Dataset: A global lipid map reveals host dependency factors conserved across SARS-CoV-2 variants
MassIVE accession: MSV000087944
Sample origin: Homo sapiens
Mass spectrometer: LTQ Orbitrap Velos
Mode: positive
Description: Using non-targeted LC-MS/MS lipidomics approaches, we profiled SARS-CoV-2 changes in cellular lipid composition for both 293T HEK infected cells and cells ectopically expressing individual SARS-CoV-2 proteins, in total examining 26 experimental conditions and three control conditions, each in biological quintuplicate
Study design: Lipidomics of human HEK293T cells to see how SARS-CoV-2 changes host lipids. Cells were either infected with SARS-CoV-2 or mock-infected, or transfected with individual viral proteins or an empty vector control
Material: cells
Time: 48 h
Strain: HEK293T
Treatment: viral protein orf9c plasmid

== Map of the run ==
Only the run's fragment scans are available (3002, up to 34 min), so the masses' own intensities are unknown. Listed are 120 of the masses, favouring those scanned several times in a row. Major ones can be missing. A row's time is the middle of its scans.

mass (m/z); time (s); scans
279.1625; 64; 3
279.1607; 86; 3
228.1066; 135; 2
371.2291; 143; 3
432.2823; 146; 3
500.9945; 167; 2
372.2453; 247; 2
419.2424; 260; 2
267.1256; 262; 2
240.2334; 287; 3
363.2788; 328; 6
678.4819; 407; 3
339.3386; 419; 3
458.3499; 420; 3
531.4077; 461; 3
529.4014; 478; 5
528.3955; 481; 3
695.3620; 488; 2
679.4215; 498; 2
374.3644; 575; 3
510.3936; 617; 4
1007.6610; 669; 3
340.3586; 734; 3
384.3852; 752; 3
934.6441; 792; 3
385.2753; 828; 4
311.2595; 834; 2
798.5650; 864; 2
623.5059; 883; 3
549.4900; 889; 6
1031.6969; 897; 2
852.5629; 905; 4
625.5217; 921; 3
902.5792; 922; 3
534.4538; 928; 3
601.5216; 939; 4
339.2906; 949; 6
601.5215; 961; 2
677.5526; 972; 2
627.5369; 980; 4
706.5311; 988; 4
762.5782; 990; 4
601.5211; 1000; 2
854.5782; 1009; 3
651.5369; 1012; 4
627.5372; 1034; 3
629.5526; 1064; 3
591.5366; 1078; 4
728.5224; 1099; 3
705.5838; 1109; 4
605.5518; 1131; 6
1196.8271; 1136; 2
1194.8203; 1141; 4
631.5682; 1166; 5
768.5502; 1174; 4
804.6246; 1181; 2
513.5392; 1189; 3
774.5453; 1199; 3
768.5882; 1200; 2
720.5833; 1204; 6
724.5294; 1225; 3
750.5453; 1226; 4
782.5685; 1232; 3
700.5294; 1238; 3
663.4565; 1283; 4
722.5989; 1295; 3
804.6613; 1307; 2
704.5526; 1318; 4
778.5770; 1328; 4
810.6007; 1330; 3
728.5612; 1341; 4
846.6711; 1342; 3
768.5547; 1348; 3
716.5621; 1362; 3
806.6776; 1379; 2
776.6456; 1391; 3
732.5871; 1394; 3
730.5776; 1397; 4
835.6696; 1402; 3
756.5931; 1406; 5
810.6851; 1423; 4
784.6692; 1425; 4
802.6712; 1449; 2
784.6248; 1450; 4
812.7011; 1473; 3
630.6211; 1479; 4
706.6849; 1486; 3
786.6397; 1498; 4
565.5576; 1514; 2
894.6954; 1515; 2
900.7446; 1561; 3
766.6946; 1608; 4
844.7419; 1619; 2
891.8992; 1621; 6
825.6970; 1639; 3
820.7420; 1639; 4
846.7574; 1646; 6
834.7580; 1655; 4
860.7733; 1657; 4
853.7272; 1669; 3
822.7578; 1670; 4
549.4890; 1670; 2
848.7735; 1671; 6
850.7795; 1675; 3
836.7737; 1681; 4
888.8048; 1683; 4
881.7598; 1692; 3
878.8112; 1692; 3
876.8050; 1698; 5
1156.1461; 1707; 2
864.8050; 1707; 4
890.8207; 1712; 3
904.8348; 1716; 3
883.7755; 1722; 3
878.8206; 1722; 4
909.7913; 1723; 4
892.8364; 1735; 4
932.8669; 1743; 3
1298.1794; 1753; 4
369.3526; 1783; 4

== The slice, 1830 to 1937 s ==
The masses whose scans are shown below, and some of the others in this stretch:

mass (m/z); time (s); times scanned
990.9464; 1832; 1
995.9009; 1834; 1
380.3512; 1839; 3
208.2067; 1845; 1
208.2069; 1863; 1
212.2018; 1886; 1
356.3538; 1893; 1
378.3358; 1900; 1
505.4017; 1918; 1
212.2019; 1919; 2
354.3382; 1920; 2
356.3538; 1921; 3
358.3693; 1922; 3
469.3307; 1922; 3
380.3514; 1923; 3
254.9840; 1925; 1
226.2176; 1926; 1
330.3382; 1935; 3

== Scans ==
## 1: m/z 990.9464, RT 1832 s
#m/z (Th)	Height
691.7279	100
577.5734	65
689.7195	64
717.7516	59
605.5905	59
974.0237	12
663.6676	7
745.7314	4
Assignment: Ion formula C63H124NO6+; adduct and structure open. Likely class: Glycerolipids. A better scan would help confirm this.
Peak formulas, by exact mass:
- m/z 605.5905 C40H77O3+
- m/z 663.6676 C44H87O3+
- m/z 689.7195 C47H93O2+
- m/z 717.7516 C49H97O2+

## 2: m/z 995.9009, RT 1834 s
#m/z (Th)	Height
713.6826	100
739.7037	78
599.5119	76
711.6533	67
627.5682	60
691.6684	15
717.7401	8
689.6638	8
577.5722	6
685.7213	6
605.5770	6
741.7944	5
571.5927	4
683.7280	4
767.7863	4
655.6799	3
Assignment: Tentative composition C65H119O6+. A better scan would help confirm this.

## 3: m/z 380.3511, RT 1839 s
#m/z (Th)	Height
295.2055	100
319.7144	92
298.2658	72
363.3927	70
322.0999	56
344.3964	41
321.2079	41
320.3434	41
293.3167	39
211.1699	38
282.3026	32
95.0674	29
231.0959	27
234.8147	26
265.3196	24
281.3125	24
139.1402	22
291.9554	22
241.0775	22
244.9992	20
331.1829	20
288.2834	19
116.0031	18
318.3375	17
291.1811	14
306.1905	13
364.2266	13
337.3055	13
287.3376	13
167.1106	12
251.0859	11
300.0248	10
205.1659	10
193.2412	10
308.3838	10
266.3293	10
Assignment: Tentative composition C22H47NNaO2+. Another ion of the same compound would help confirm this.

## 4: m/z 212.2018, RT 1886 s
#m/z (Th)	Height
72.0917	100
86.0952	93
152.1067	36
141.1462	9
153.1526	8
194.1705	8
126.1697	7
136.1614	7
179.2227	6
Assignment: Ion formula C13H26NO+; adduct and structure open. A better scan would help confirm this. Much of the strong signal is not assigned to this ion.

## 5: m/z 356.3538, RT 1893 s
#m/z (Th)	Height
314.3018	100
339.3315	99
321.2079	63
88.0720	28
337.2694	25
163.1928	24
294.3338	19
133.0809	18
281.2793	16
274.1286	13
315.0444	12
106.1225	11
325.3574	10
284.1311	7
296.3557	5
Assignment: Ion formula C22H46NO2+; adduct and structure open.

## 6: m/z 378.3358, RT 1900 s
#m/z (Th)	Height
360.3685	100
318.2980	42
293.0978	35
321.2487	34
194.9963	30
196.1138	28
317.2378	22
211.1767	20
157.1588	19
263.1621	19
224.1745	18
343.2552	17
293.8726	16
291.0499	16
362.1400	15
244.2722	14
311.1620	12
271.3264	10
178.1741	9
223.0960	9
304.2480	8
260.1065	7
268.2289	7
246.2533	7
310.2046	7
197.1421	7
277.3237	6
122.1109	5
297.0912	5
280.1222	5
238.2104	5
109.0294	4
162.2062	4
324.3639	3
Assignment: Ion formula C22H45NNaO2+; adduct and structure open. Another ion of the same compound would help confirm this. Much of the strong signal is not assigned to this ion.

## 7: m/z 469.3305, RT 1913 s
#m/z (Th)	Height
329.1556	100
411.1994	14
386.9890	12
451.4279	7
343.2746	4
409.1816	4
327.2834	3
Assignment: Ion formula C28H46NaO4+; adduct and structure open. A better scan would help confirm this. Much of the strong signal is not assigned to this ion.

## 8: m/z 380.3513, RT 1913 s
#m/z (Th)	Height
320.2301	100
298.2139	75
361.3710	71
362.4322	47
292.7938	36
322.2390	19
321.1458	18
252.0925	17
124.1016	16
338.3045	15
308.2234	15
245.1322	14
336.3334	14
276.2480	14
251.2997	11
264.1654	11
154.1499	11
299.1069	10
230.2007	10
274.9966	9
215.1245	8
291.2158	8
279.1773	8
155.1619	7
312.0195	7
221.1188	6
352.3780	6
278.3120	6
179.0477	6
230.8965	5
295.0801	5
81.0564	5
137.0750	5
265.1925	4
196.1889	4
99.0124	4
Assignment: Tentative composition C22H47NNaO2+. Another ion of the same compound would help confirm this. Much of the strong signal is not assigned to this ion.

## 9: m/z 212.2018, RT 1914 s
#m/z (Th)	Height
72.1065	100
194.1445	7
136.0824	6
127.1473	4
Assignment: Tentative composition C13H26NO+. Much of the strong signal is not assigned to this ion.

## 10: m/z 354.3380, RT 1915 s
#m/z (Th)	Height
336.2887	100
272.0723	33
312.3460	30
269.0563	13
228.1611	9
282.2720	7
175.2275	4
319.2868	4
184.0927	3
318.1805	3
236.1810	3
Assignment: Tentative composition C22H44NO2+. Much of the strong signal is not assigned to this ion.

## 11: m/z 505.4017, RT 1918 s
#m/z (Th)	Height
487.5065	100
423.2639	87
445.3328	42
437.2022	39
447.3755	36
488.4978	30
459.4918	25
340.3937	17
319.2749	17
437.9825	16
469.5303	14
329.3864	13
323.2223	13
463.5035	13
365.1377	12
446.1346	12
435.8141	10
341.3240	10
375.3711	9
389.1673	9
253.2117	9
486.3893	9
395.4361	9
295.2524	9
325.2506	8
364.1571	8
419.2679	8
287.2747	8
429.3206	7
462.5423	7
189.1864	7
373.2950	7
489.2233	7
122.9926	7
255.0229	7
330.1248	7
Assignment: Tentative composition C30H53N2O4+. A better scan would help confirm this. Much of the strong signal is not assigned to this ion.

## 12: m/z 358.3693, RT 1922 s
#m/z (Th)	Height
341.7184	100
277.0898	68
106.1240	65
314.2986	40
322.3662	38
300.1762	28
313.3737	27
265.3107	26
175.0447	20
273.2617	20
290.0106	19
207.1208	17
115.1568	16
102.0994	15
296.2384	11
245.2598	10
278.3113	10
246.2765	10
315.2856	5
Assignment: Tentative composition C22H48NO2+.

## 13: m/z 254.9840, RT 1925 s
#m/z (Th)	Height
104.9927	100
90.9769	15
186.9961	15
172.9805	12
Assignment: Likely salt cluster ion: C5H7O6Na4+.

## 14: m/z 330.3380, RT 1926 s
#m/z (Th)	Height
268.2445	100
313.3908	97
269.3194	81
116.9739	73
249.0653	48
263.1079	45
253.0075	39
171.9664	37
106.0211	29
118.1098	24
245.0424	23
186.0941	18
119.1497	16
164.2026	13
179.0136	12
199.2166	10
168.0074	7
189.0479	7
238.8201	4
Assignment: Tentative composition C20H44NO2+. Much of the strong signal is not assigned to this ion.

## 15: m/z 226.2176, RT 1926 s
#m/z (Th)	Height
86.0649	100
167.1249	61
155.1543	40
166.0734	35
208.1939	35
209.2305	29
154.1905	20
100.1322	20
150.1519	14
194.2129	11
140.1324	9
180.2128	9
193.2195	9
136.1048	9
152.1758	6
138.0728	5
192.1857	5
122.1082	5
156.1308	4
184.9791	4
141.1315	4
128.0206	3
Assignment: Tentative composition C14H28NO+. A better scan would help confirm this. Much of the strong signal is not assigned to this ion.

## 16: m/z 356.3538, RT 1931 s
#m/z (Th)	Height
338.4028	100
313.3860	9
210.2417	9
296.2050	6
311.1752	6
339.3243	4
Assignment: Ion formula C22H46NO2+; adduct and structure open. Much of the strong signal is not assigned to this ion.

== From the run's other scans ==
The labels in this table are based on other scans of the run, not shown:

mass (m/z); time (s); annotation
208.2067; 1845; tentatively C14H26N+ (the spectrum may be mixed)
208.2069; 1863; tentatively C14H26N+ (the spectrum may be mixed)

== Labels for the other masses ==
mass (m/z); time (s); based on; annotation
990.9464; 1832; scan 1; probably C63H124NO6+
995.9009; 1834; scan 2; tentatively C65H119O6+
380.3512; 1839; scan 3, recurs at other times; tentatively C22H47NNaO2+ (perhaps background, or a peak's tail)
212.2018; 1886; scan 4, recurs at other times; probably C13H26NO+ (the spectrum may be mixed) (perhaps background, or a peak's tail)
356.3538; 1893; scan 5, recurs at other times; probably C22H46NO2+ (perhaps background, or a peak's tail)
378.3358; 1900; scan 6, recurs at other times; probably C22H45NNaO2+ (the spectrum may be mixed) (perhaps background, or a peak's tail)
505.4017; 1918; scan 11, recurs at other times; tentatively C30H53N2O4+ (the spectrum may be mixed) (perhaps background, or a peak's tail)
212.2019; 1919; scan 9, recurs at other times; tentatively C13H26NO+ (the spectrum may be mixed) (perhaps background, or a peak's tail)
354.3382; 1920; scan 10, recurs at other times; tentatively C22H44NO2+ (the spectrum may be mixed) (perhaps background, or a peak's tail)
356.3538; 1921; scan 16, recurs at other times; probably C22H46NO2+ (the spectrum may be mixed) (perhaps background, or a peak's tail)
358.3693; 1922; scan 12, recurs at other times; tentatively C22H48NO2+ (perhaps background, or a peak's tail)
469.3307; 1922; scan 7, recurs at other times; probably C28H46NaO4+ (the spectrum may be mixed) (perhaps background, or a peak's tail)
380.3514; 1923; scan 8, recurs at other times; tentatively C22H47NNaO2+ (the spectrum may be mixed) (perhaps background, or a peak's tail)
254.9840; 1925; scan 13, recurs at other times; probably a salt cluster ion (perhaps background, or a peak's tail)
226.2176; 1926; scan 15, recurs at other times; tentatively C14H28NO+ (the spectrum may be mixed) (perhaps background, or a peak's tail)
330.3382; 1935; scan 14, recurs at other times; tentatively C20H44NO2+ (the spectrum may be mixed) (perhaps background, or a peak's tail)